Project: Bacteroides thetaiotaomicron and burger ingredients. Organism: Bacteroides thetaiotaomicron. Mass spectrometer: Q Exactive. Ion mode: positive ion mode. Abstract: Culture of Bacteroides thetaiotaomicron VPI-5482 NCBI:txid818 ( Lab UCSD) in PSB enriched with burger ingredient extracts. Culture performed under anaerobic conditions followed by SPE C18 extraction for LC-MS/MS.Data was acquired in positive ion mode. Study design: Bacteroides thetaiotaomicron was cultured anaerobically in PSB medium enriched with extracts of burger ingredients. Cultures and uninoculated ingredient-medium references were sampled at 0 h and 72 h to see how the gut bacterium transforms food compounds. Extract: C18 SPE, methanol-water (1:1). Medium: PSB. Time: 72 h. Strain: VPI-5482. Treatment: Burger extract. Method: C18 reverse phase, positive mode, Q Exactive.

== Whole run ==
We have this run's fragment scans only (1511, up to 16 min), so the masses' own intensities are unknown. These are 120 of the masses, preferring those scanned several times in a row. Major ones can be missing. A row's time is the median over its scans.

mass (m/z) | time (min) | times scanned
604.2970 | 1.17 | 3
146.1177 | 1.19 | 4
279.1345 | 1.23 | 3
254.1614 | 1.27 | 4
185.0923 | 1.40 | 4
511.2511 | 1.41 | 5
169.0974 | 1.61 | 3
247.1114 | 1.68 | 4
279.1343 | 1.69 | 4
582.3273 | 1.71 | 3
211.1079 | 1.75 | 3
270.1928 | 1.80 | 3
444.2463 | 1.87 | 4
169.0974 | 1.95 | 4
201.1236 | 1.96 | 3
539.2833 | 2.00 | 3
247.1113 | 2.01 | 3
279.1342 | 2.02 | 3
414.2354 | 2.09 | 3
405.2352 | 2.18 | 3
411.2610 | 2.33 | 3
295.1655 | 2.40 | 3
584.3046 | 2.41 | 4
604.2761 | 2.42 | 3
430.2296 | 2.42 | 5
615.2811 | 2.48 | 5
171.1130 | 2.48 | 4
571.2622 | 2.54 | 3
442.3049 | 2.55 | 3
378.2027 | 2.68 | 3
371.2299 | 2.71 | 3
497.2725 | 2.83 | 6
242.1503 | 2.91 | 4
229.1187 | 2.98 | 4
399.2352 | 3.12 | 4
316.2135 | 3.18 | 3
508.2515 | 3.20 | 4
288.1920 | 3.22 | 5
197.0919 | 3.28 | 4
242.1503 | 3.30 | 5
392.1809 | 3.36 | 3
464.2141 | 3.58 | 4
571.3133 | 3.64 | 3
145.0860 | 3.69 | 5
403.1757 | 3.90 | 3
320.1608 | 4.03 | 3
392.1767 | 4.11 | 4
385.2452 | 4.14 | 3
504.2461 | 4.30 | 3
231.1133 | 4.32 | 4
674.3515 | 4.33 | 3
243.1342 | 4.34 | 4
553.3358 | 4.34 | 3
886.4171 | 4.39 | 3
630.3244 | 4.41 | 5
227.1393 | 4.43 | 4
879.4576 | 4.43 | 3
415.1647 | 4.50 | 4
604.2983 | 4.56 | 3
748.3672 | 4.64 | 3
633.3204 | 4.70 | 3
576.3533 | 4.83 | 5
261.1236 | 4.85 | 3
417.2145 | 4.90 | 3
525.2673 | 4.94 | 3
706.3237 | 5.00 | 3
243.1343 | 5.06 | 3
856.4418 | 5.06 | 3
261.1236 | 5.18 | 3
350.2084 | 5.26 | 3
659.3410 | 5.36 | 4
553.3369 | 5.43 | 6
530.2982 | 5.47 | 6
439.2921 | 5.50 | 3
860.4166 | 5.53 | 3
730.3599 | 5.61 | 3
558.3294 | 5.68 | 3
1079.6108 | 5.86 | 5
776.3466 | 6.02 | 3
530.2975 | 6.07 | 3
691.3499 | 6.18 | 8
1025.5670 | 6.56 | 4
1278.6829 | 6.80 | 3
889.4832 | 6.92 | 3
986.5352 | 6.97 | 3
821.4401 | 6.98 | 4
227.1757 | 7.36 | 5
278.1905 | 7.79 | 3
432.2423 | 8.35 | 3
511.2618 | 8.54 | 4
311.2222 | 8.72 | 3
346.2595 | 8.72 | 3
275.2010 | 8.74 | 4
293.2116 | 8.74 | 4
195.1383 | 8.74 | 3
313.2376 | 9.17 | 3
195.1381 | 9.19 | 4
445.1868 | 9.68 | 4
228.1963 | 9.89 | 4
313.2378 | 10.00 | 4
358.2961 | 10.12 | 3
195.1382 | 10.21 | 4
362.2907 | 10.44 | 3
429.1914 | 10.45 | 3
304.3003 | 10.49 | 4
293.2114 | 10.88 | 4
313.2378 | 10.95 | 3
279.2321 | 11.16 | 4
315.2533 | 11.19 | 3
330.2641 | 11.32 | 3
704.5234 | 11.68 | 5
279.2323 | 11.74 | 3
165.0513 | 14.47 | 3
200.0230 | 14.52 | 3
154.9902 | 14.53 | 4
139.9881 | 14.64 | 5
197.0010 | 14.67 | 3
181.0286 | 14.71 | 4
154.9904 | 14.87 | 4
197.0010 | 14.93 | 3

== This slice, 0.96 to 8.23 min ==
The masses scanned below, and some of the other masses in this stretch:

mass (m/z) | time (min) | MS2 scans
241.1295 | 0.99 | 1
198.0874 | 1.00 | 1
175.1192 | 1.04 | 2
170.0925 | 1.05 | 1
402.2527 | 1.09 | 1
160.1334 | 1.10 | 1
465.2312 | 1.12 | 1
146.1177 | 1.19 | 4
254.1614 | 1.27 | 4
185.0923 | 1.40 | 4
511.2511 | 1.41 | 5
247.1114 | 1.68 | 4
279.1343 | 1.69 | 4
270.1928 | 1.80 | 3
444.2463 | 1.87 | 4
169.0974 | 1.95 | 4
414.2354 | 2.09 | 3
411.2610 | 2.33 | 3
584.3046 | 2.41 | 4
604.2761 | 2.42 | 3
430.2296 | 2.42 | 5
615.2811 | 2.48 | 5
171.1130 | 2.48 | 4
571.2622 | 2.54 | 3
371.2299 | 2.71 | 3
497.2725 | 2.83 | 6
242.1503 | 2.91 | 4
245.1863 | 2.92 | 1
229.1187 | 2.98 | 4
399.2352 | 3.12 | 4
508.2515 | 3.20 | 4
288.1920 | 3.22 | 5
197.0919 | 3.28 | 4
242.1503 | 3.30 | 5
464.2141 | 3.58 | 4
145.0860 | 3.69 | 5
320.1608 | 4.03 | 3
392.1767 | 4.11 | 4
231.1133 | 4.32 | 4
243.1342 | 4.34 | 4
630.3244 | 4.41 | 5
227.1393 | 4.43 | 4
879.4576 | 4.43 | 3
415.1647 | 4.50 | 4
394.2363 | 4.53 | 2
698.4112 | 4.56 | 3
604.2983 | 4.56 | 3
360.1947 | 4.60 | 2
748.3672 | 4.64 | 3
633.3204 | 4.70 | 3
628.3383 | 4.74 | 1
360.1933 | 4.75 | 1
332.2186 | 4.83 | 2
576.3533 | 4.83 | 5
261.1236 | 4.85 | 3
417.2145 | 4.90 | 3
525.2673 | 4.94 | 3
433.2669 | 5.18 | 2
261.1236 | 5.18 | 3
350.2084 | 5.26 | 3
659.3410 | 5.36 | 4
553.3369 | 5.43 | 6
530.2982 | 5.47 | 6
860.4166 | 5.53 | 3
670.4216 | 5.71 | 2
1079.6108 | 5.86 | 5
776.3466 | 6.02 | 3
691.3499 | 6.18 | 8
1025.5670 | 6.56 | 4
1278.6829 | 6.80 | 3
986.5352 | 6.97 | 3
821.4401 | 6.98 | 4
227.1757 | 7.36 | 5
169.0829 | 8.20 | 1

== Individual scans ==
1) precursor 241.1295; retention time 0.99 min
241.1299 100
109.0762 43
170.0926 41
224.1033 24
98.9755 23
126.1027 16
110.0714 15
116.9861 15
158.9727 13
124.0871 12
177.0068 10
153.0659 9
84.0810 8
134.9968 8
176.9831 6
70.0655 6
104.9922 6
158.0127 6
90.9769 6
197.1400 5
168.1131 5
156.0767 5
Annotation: [M+H]+ of C10H16N4O3. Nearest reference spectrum Anserine, Cn1cncc1CC(NC(=O)CCN)C(=O)O; the fit is partial, so an isomer is as likely.
Peaks:
  109.0762 C6H9N2+
  110.0714 C5H8N3+
  124.0871 C6H10N3+
  126.1027 C6H12N3+
  153.0659 C7H9N2O2+ (loss of C3H8N2O)
  168.1131 C8H14N3O+ (loss of C2H3NO2)
  170.0926 C7H12N3O2+ (loss of C3H5NO)
  197.1400 C9H17N4O+ (loss of CO2)
  224.1033 C10H14N3O3+ (loss of NH3)
  241.1299 C10H17N4O3+ precursor

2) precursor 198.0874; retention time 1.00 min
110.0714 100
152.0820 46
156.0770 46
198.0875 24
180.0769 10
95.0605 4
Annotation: [M+H]+ of N-Acetylhistidine (C8H11N3O3); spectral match. CC(=O)NC(Cc1cnc[nH]1)C(=O)O A positional isomer or stereoisomer could give the same spectrum.
Peaks:
  95.0605 C5H7N2+
  110.0714 C5H8N3+ histidine immonium
  152.0820 C7H10N3O+ (loss of CH2O2)
  156.0770 C6H10N3O2+ (loss of C2H2O)
  180.0769 C8H10N3O2+ (loss of H2O)
  198.0875 C8H12N3O3+ precursor

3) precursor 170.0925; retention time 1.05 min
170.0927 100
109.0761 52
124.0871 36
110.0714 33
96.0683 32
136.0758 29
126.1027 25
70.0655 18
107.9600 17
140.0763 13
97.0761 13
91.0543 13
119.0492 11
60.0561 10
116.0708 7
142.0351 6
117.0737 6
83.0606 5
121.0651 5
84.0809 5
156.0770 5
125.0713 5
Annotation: Tentatively 3-methylhistidine, Cn1cncc1CC(N)C(=O)O (C7H11N3O2, [M+H]+). Estimated probability 0.57.
Peaks:
  70.0655 C4H8N+
  83.0606 C4H7N2+ (loss of C3H5NO2)
  84.0809 C5H10N+ (loss of C2H2N2O2)
  97.0761 C5H9N2+ (loss of C2H3NO2)
  109.0761 C6H9N2+ (loss of CH3NO2)
  110.0714 C5H8N3+ (loss of C2H4O2)
  116.0708 C5H10NO2+ (loss of C2H2N2)
  124.0871 C6H10N3+ (loss of CH2O2)
  125.0713 C6H9N2O+ (loss of CH3NO)
  126.1027 C6H12N3+ (loss of CO2)
  156.0770 C6H10N3O2+ (loss of CH2)
  170.0927 C7H12N3O2+ precursor
Possible structures for C7H11N3O2 [M+H]+ (probability):
  3-methylhistidine, Cn1cncc1CC(N)C(=O)O (0.57)
  1-Methyl-L-histidine, Cn1cnc(CC(N)C(=O)O)c1 (0.06)
  something else (0.37)

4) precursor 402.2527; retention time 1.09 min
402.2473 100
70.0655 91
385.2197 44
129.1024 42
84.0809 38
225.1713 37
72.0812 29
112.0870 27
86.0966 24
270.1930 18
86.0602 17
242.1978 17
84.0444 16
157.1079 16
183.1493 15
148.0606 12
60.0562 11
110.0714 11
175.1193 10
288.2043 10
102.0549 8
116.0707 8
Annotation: Small ions: 148.0606 C5H10NO4+, 129.1024 C6H13N2O+, 116.0707 C5H10NO2+, 112.0870 C5H10N3+, 110.0714 C5H8N3+, 102.0549 C4H8NO2+, 86.0966 C5H12N+, 86.0602 C4H8NO+, 84.0809 C5H10N+, 84.0444 C4H6NO+, 72.0812 C4H10N+, 70.0655 C4H8N+. Often a marker: 86.0966 (leucine or isoleucine immonium), 84.0809 (lysine or pipecolate immonium), 84.0444 (glutamate or glutamine fragment); isomers are possible. Formula: undetermined. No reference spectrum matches.

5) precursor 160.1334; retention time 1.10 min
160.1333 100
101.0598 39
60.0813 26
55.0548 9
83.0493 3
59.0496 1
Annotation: Composition C8H18NO2+; not identified further. Estimated probability 1.00.
Peaks:
  55.0548 C4H7+
  60.0813 C3H10N+
  83.0493 C5H7O+
  101.0598 C5H9O2+ (loss of C3H9N)
  160.1333 C8H18NO2+ precursor

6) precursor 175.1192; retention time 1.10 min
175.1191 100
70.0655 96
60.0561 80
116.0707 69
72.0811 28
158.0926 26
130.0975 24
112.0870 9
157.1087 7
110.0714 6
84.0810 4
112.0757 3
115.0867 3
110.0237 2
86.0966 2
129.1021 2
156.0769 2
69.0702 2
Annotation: [M+H]+ of Arginine (C6H14N4O2); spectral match. N=C(N)NCCCC(N)C(=O)O Isomers are not excluded.
Peaks:
  70.0655 C4H8N+
  72.0811 C4H10N+
  112.0870 C5H10N3+ (loss of CH5NO2)
  115.0867 C5H11N2O+ (loss of CH4N2O)
  116.0707 C5H10NO2+ (*CCCC(N)C(=O)O)
  130.0975 C5H12N3O+ (loss of CH3NO)
  157.1087 C6H13N4O+ (loss of H2O)
  158.0926 C6H12N3O2+ (loss of NH3)
  175.1191 C6H15N4O2+ precursor

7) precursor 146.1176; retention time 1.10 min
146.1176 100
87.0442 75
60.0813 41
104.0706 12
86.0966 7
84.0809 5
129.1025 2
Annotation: Composition C7H16NO2+; not identified further. Estimated probability 1.00.
Peaks:
  60.0813 C3H10N+ (loss of C4H6O2)
  84.0809 C5H10N+ (loss of C2H6O2)
  86.0966 C5H12N+ (loss of C2H4O2)
  87.0442 C4H7O2+ (loss of C3H9N)
  104.0706 C4H10NO2+ (loss of C3H6)
  146.1176 C7H16NO2+ precursor

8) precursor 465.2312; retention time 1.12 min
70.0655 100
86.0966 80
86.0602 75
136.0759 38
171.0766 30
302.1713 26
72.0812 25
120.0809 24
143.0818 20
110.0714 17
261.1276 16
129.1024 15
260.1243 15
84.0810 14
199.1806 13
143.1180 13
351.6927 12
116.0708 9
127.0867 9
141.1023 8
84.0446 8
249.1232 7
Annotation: Small ions: 171.0766 C7H11N2O3+, 143.1180 C7H15N2O+, 143.0818 C6H11N2O2+, 141.1023 C7H13N2O+, 136.0759 C8H10NO+, 129.1024 C6H13N2O+, 127.0867 C6H11N2O+, 120.0809 C8H10N+, 116.0708 C5H10NO2+, 110.0714 C5H8N3+, 86.0966 C5H12N+, 86.0602 C4H8NO+, 84.0810 C5H10N+, 84.0446 C4H6NO+, 72.0812 C4H10N+, 70.0655 C4H8N+. Often a marker: 136.0759 (tyrosine immonium), 120.0809 (phenylalanine immonium), 110.0714 (histidine immonium); isomers are possible. Formula candidates: C17H33N6O9+, score 0.13. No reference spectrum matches.

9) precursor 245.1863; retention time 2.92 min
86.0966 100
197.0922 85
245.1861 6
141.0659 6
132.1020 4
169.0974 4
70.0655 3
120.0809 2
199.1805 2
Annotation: Tentatively Leucylleucine, CC(C)CC(N)C(=O)NC(CC(C)C)C(=O)O or a related isomer (C12H24N2O3, [M+H]+). Estimated probability 0.56.
Peaks:
  86.0966 C5H12N+
  132.1020 C6H14NO2+
  245.1861 C12H25N2O3+ precursor
Possible structures for C12H24N2O3 [M+H]+ (probability):
  Leucylleucine, CC(C)CC(N)C(=O)NC(CC(C)C)C(=O)O (0.23)
  H-Leu-Ile-OH, CCC(C)C(NC(=O)C(N)CC(C)C)C(=O)O (0.12)
  H-Ile-Leu-OH, CCC(C)C(N)C(=O)NC(CC(C)C)C(=O)O (0.06)
  2-[[(2S)-2-amino-4-methylpentanoyl]amino]hexanoic acid, CCCCC(NC(=O)C(N)CC(C)C)C(=O)O (0.03)
  2-(2-aminohexanoylamino)-4-methylpentanoic acid, CCCCC(N)C(=O)NC(CC(C)C)C(=O)O (0.03)
  something else (0.53)

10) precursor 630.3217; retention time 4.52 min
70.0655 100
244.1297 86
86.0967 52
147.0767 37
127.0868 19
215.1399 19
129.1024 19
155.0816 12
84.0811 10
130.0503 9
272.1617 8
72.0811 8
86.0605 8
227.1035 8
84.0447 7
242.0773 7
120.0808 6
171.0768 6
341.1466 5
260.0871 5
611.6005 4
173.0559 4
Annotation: Small ions: 171.0768 C7H11N2O3+, 155.0816 C7H11N2O2+, 147.0767 C5H11N2O3+, 130.0503 C5H8NO3+, 129.1024 C6H13N2O+, 127.0868 C6H11N2O+, 120.0808 C8H10N+, 86.0967 C5H12N+, 86.0605 C4H8NO+, 84.0811 C5H10N+, 84.0447 C4H6NO+, 72.0811 C4H10N+, 70.0655 C4H8N+. Often a marker: 86.0967 (leucine or isoleucine immonium), 70.0655 (proline immonium); isomers are possible. Formula: undetermined. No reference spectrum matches.

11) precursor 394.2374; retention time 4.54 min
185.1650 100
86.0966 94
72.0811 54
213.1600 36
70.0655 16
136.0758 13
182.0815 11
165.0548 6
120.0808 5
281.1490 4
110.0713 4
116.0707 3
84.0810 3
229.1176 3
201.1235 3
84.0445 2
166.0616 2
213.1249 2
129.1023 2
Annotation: Small ions: 136.0758 C8H10NO+, 120.0808 C8H10N+, 86.0966 C5H12N+, 72.0811 C4H10N+, 70.0655 C4H8N+. Often a marker: 86.0966 (leucine or isoleucine immonium), 70.0655 (proline immonium); isomers are possible. Formula candidates: C17H36N3O5S+, score 0.44. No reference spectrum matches.

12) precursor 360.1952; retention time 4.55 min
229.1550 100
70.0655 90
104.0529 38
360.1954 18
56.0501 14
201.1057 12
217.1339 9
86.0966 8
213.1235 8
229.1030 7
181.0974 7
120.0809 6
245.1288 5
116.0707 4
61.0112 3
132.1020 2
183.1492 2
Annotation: Ion C16H30N3O4S+, likely [M+H]+ of C16H29N3O4S; structure open. Estimated probability 0.90.
Peaks:
  56.0501 C3H6N+
  70.0655 C4H8N+
  86.0966 C5H12N+
  104.0529 C4H10NS+
  120.0809 C8H10N+
  181.0974 C9H13N2O2+
  201.1057 C9H17N2OS+
  213.1235 C10H17N2O3+
  217.1339 C13H17N2O+
  229.1550 C11H21N2O3+
  245.1288 C14H17N2O2+
  360.1954 C16H30N3O4S+ precursor
Possible structures for C16H29N3O4S [M+H]+ (probability):
  Met-Pro-Leu, CSCCC(N)C(=O)N1CCCC1C(=O)NC(CC(C)C)C(=O)O (0.20)
  Met-Pro-Ile, CCC(C)C(NC(=O)C1CCCN1C(=O)C(N)CCSC)C(=O)O (0.17)
  something else (0.63)

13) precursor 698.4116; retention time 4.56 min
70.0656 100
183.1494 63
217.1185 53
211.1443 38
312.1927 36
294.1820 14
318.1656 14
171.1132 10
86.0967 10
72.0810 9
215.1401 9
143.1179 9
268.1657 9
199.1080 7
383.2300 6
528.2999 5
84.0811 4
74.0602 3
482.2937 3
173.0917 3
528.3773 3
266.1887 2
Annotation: Ion C32H56N7O10+, likely [M+H]+ of C32H55N7O10; structure open. Estimated probability 0.84.
Peaks:
  70.0656 C4H8N+
  72.0810 C4H10N+
  86.0967 C5H12N+
  143.1179 C7H15N2O+
  171.1132 C8H15N2O2+
  183.1494 C10H19N2O+
  199.1080 C9H15N2O3+
  211.1443 C11H19N2O2+
  215.1401 C10H19N2O3+
  217.1185 C9H17N2O4+
  268.1657 C13H22N3O3+
  294.1820 C15H24N3O3+
  318.1656 C13H24N3O6+
  383.2300 C18H31N4O5+
  528.2999 C19H42N7O10+

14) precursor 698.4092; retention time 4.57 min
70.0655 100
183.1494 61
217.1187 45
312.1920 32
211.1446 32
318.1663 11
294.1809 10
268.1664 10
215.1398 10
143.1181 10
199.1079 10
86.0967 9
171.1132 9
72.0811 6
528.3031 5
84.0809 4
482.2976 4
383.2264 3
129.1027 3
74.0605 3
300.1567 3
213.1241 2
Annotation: Ion C32H56N7O10+, likely [M+H]+ of C32H55N7O10; structure open. Estimated probability 0.84.
Peaks:
  70.0655 C4H8N+
  72.0811 C4H10N+
  84.0809 C5H10N+
  86.0967 C5H12N+
  143.1181 C7H15N2O+
  171.1132 C8H15N2O2+
  183.1494 C10H19N2O+
  199.1079 C9H15N2O3+
  211.1446 C11H19N2O2+
  215.1398 C10H19N2O3+
  217.1187 C9H17N2O4+
  268.1664 C13H22N3O3+
  294.1809 C15H24N3O3+
  312.1920 C15H26N3O4+
  318.1663 C13H24N3O6+
  528.3031 C24H42N5O8+

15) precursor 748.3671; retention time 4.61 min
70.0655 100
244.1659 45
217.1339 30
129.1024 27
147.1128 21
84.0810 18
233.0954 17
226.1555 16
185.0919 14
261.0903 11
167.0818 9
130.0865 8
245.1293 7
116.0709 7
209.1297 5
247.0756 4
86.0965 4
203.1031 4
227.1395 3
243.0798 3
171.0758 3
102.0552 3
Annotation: [M+H]+ of C35H53N7O9S; probably CSCCC(NC(=O)C(N)CCC(=O)O)C(=O)N1CCCC1C(=O)NC(Cc1ccccc1)C(=O)N1CCCC1C(=O)NC(CCCCN)C(=O)O or a near isomer. Estimated probability 0.78.
Peaks:
  70.0655 C4H8N+
  84.0810 C5H10N+
  116.0709 C5H10NO2+
  129.1024 C6H13N2O+
  130.0865 C6H12NO2+
  147.1128 C6H15N2O2+
  167.0818 C8H11N2O2+
  185.0919 C8H13N2O3+
  209.1297 C11H17N2O2+
  217.1339 C13H17N2O+
  226.1555 C11H20N3O2+
  244.1659 C11H22N3O3+
  245.1293 C14H17N2O2+

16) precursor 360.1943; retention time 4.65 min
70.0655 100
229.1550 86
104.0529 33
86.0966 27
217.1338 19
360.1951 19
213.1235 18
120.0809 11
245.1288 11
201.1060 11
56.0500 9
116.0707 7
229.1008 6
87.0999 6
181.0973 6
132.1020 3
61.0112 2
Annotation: Ion C16H30N3O4S+, likely [M+H]+ of C16H29N3O4S; structure open. Estimated probability 0.90.
Peaks:
  56.0500 C3H6N+
  70.0655 C4H8N+
  86.0966 C5H12N+
  104.0529 C4H10NS+
  116.0707 C5H10NO2+
  120.0809 C8H10N+
  181.0973 C9H13N2O2+
  201.1060 C9H17N2OS+
  213.1235 C10H17N2O3+
  217.1338 C13H17N2O+
  229.1008 C10H17N2O2S+
  229.1550 C11H21N2O3+
  245.1288 C14H17N2O2+
  360.1951 C16H30N3O4S+ precursor
Possible structures for C16H29N3O4S [M+H]+ (probability):
  Met-Pro-Leu, CSCCC(N)C(=O)N1CCCC1C(=O)NC(CC(C)C)C(=O)O (0.20)
  Met-Pro-Ile, CCC(C)C(NC(=O)C1CCCN1C(=O)C(N)CCSC)C(=O)O (0.17)
  something else (0.63)

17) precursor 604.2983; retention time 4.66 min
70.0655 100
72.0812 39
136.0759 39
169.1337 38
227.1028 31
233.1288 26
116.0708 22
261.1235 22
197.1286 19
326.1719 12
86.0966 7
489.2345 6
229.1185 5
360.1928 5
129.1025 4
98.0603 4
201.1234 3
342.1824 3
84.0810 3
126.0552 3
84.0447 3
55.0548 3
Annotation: Tentatively beta-casochemotide-1, CC(C)C(NC(=O)C1CCCN1C(=O)C(N)Cc1ccc(O)cc1)C(=O)NC(CCC(=O)O)C(=O)N1CCCC1C(=O)O or a related isomer (C29H41N5O9, [M+H]+). Estimated probability 0.53.
Peaks:
  70.0655 C4H8N+
  72.0812 C4H10N+
  86.0966 C5H12N+
  116.0708 C5H10NO2+
  136.0759 C8H10NO+
  169.1337 C9H17N2O+
  197.1286 C10H17N2O2+
  227.1028 C10H15N2O4+
  229.1185 C10H17N2O4+
  233.1288 C13H17N2O2+
  261.1235 C14H17N2O3+
  326.1719 C15H24N3O5+
  360.1928 C19H26N3O4+
  489.2345 C24H33N4O7+
Possible structures for C29H41N5O9 [M+H]+ (probability):
  beta-casochemotide-1, CC(C)C(NC(=O)C1CCCN1C(=O)C(N)Cc1ccc(O)cc1)C(=O)NC(CCC(=O)O)C(=O)N1CCCC1C(=O)O (0.49)
  something else (0.51)

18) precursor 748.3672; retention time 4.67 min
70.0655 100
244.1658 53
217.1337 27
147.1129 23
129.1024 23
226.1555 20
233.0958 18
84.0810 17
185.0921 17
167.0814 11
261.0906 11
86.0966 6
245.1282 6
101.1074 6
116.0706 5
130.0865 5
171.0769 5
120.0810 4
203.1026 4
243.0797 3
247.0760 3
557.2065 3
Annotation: [M+H]+ of C35H53N7O9S; probably CSCCC(NC(=O)C(N)CCC(=O)O)C(=O)N1CCCC1C(=O)NC(Cc1ccccc1)C(=O)N1CCCC1C(=O)NC(CCCCN)C(=O)O or a near isomer. Estimated probability 0.78.
Peaks:
  70.0655 C4H8N+
  84.0810 C5H10N+
  86.0966 C5H12N+
  101.1074 C5H13N2+
  116.0706 C5H10NO2+
  120.0810 C8H10N+
  129.1024 C6H13N2O+
  130.0865 C6H12NO2+
  147.1129 C6H15N2O2+
  167.0814 C8H11N2O2+
  171.0769 C7H11N2O3+
  185.0921 C8H13N2O3+
  217.1337 C13H17N2O+
  226.1555 C11H20N3O2+
  244.1658 C11H22N3O3+
  245.1282 C14H17N2O2+

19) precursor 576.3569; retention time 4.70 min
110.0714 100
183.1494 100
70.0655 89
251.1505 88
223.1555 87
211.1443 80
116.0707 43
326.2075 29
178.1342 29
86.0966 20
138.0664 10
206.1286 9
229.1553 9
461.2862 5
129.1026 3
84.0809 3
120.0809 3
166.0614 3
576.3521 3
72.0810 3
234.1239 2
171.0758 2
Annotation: Small ions: 138.0664 C6H8N3O+, 116.0707 C5H10NO2+, 110.0714 C5H8N3+, 86.0966 C5H12N+, 70.0655 C4H8N+. Often a marker: 110.0714 (histidine immonium), 86.0966 (leucine or isoleucine immonium), 70.0655 (proline immonium); isomers are possible. Formula: undetermined. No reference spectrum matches.

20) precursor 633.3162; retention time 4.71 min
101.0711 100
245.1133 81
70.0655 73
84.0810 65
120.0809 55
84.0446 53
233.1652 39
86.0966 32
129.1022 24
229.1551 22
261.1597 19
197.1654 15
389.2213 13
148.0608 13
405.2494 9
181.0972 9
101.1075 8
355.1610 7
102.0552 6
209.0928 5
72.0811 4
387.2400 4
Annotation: Small ions: 148.0608 C5H10NO4+, 129.1022 C6H13N2O+, 120.0809 C8H10N+, 102.0552 C4H8NO2+, 101.1075 C5H13N2+, 101.0711 C4H9N2O+, 86.0966 C5H12N+, 84.0810 C5H10N+, 84.0446 C4H6NO+, 70.0655 C4H8N+. Often a marker: 120.0809 (phenylalanine immonium), 86.0966 (leucine or isoleucine immonium), 84.0810 (lysine or pipecolate immonium); isomers are possible. Formula: undetermined. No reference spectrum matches.

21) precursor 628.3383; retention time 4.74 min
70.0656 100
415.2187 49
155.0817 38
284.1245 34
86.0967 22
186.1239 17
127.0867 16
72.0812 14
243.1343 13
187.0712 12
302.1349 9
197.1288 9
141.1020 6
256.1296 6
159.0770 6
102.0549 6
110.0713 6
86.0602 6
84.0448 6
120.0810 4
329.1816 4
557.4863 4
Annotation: Small ions: 159.0770 C6H11N2O3+, 155.0817 C7H11N2O2+, 127.0867 C6H11N2O+, 110.0713 C5H8N3+, 102.0549 C4H8NO2+, 86.0967 C5H12N+, 86.0602 C4H8NO+, 84.0448 C4H6NO+, 72.0812 C4H10N+, 70.0656 C4H8N+. Often a marker: 86.0967 (leucine or isoleucine immonium), 70.0656 (proline immonium); isomers are possible. Formula: undetermined. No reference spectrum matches.

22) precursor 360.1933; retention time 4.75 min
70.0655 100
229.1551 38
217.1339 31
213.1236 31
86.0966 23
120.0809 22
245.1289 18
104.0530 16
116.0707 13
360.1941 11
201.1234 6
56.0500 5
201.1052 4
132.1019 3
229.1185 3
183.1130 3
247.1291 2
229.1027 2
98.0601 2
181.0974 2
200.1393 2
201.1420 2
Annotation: Tentatively Phe-Pro-Pro, NC(Cc1ccccc1)C(=O)N1CCCC1C(=O)N1CCCC1C(=O)O or a related isomer (C19H25N3O4, [M+H]+). Estimated probability 0.52.
Peaks:
  56.0500 C3H6N+
  70.0655 C4H8N+
  86.0966 C5H12N+
  116.0707 C5H10NO2+
  120.0809 C8H10N+
  201.1234 C9H17N2O3+
  213.1236 C10H17N2O3+
  217.1339 C13H17N2O+
  229.1551 C11H21N2O3+
  245.1289 C14H17N2O2+
  360.1941 C19H26N3O4+ precursor
Possible structures for C19H25N3O4 [M+H]+ (probability):
  Phe-Pro-Pro, NC(Cc1ccccc1)C(=O)N1CCCC1C(=O)N1CCCC1C(=O)O (0.41)
  something else (0.59)

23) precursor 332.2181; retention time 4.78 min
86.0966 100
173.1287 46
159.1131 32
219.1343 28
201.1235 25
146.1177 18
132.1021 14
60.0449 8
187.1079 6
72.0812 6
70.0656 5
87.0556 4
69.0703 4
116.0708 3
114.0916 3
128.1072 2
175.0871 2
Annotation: Ion C15H30N3O5+, likely [M+H]+ of C15H29N3O5; structure open. Estimated probability 0.98.
Peaks:
  60.0449 C2H6NO+
  70.0656 C4H8N+
  72.0812 C4H10N+
  86.0966 C5H12N+
  132.1021 C6H14NO2+
  146.1177 C7H16NO2+
  159.1131 C7H15N2O2+
  173.1287 C8H17N2O2+
  187.1079 C8H15N2O3+
  201.1235 C9H17N2O3+
  219.1343 C9H19N2O4+
Possible structures for C15H29N3O5 [M+H]+ (probability):
  Ile-Ser-Ile, CCC(C)C(N)C(=O)NC(CO)C(=O)NC(C(=O)O)C(C)CC (0.11)
  Leu-Ser-Leu, CC(C)CC(N)C(=O)NC(CO)C(=O)NC(CC(C)C)C(=O)O (0.06)
  Ile-Ser-Leu, CCC(C)C(N)C(=O)NC(CO)C(=O)NC(CC(C)C)C(=O)O (0.04)
  Leu-Ser-Ile, CCC(C)C(NC(=O)C(CO)NC(=O)C(N)CC(C)C)C(=O)O (0.04)
  something else (0.75)

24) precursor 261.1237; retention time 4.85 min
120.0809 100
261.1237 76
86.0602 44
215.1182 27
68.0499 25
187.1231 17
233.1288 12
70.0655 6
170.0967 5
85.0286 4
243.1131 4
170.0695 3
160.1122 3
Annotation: [M+H]+ of C14H16N2O3; probably cyclo(-L-Phe-D-6-Hyp), O=C1C(Cc2ccccc2)N=C(O)C2(O)CCCN12 or a near isomer. Estimated probability 0.74. Class: Carboxylic acids and derivatives.
Peaks:
  68.0499 C4H6N+
  70.0655 C4H8N+
  86.0602 C4H8NO+
  120.0809 C8H10N+
  170.0967 C12H12N+ (loss of C2H5NO3)
  187.1231 C12H15N2+ (loss of C2H2O3)
  215.1182 C13H15N2O+ (loss of CH2O2)
  233.1288 C13H17N2O2+ (loss of CO)
  261.1237 C14H17N2O3+ precursor

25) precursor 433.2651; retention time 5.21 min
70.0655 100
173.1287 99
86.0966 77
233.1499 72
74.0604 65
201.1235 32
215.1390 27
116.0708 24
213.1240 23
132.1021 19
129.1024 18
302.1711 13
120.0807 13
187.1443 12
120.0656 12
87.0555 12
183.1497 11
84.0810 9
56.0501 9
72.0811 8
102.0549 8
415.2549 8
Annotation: Ion C19H37N4O7+, likely [M+H]+ of C19H36N4O7; structure open. Estimated probability 0.84.
Peaks:
  56.0501 C3H6N+
  70.0655 C4H8N+
  72.0811 C4H10N+
  74.0604 C3H8NO+
  84.0810 C5H10N+
  86.0966 C5H12N+
  87.0555 C3H7N2O+
  102.0549 C4H8NO2+
  116.0708 C5H10NO2+
  120.0656 C4H10NO3+
  120.0807 C8H10N+
  129.1024 C6H13N2O+
  132.1021 C6H14NO2+
  173.1287 C8H17N2O2+
  183.1497 C10H19N2O+
  187.1443 C9H19N2O2+
  201.1235 C9H17N2O3+
  213.1240 C10H17N2O3+
  215.1390 C10H19N2O3+
  233.1499 C10H21N2O4+
  302.1711 C13H24N3O5+
  415.2549 C19H35N4O6+ (loss of H2O)

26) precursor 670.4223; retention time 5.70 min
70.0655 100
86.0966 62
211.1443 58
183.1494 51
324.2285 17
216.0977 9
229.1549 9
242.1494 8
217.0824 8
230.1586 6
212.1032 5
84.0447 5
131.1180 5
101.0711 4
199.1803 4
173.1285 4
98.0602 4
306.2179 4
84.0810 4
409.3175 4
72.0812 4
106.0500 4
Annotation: Small ions: 86.0966 C5H12N+, 70.0655 C4H8N+. Often a marker: 86.0966 (leucine or isoleucine immonium), 70.0655 (proline immonium); isomers are possible. Formula candidates: C41H56N3O5+, score 0.11. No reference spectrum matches.

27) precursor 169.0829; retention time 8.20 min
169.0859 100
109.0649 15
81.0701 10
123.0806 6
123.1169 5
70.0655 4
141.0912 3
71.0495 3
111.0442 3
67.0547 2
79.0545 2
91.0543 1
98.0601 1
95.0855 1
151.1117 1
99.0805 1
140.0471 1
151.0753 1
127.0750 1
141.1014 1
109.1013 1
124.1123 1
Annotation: Small ions: 111.0442 C6H7O2+, 99.0805 C6H11O+, 98.0601 C5H8NO+, 71.0495 C4H7O+. Formula: undetermined. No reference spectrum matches.

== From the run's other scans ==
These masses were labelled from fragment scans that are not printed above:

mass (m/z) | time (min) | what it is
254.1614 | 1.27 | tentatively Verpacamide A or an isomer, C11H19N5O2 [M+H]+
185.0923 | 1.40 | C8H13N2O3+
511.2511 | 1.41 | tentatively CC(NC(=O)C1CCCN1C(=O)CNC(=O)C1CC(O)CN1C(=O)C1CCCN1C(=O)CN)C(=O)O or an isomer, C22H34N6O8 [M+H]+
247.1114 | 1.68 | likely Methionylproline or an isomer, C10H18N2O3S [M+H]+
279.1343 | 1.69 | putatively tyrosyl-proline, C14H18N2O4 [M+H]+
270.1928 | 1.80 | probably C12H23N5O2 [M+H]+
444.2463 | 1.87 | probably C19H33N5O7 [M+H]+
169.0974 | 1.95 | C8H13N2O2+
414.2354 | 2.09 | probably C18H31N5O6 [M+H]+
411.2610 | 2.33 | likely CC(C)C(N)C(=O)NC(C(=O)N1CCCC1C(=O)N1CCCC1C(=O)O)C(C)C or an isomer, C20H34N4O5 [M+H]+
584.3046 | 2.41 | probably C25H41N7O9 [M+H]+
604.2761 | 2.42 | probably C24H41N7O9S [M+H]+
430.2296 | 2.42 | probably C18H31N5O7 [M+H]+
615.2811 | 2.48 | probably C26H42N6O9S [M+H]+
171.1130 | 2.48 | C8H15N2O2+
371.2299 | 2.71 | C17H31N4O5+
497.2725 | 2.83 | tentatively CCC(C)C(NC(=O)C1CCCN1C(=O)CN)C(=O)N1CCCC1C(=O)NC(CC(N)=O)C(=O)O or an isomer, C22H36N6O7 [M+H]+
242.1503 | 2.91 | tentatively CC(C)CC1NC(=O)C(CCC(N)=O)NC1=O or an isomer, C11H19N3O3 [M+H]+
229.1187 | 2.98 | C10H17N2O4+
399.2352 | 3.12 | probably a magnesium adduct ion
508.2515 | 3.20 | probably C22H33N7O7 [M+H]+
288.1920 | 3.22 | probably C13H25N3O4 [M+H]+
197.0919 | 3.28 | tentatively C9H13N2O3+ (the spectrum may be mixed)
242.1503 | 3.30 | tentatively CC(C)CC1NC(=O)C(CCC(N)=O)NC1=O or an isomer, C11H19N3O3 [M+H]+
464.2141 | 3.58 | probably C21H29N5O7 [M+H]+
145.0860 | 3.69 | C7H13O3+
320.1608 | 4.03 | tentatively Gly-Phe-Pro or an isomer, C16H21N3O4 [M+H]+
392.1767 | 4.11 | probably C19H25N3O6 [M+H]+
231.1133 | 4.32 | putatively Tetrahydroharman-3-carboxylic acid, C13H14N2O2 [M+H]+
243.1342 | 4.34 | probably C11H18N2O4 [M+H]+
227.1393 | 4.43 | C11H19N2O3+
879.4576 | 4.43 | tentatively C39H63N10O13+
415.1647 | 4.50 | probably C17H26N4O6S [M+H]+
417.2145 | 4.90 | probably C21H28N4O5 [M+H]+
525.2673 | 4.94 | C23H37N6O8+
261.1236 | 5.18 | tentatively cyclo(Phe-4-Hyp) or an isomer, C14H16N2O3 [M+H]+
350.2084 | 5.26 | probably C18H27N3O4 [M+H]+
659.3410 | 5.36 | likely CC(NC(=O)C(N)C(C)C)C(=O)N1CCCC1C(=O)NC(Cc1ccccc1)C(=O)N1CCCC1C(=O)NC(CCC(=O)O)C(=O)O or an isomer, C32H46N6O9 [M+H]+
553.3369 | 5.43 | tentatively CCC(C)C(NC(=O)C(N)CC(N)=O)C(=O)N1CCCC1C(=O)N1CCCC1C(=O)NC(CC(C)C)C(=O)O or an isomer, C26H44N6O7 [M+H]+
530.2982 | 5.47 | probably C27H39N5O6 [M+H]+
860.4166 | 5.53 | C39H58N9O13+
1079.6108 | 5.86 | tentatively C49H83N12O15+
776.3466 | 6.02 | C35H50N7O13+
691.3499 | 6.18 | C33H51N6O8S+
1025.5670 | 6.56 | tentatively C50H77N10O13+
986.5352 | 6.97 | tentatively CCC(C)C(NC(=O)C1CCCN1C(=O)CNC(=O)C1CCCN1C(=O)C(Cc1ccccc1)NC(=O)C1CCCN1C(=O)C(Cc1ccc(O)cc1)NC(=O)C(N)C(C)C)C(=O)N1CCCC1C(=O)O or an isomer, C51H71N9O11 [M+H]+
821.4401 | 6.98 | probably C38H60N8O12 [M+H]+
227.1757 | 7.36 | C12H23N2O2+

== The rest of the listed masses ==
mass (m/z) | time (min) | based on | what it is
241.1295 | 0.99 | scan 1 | tentatively Anserine or an isomer, C10H16N4O3 [M+H]+
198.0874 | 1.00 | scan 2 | putatively N-Acetylhistidine, C8H11N3O3 [M+H]+
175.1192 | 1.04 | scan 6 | putatively Arginine, C6H14N4O2 [M+H]+
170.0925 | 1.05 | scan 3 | tentatively 3-methylhistidine, C7H11N3O2 [M+H]+
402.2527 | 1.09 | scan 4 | unassigned
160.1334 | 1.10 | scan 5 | C8H18NO2+
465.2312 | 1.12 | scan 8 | unassigned
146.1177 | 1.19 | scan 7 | C7H16NO2+
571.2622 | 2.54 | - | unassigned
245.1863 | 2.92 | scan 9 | tentatively Leucylleucine or an isomer, C12H24N2O3 [M+H]+
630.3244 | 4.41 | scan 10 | unassigned
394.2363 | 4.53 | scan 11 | unassigned
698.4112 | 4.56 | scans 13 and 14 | probably C32H55N7O10 [M+H]+
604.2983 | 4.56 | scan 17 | tentatively beta-casochemotide-1 or an isomer, C29H41N5O9 [M+H]+
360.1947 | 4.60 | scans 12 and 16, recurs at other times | probably C16H29N3O4S [M+H]+ (perhaps background, or a peak's tail)
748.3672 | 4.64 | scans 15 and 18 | likely CSCCC(NC(=O)C(N)CCC(=O)O)C(=O)N1CCCC1C(=O)NC(Cc1ccccc1)C(=O)N1CCCC1C(=O)NC(CCCCN)C(=O)O or an isomer, C35H53N7O9S [M+H]+
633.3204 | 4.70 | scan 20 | unassigned
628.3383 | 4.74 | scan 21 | unassigned
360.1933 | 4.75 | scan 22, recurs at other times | tentatively Phe-Pro-Pro or an isomer, C19H25N3O4 [M+H]+ (perhaps background, or a peak's tail)
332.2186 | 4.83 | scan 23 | probably C15H29N3O5 [M+H]+
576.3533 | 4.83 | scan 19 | unassigned
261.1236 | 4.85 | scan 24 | likely cyclo(-L-Phe-D-6-Hyp) or an isomer, C14H16N2O3 [M+H]+
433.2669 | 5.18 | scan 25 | probably C19H36N4O7 [M+H]+
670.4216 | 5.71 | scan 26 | unassigned
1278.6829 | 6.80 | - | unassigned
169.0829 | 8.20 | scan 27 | unassigned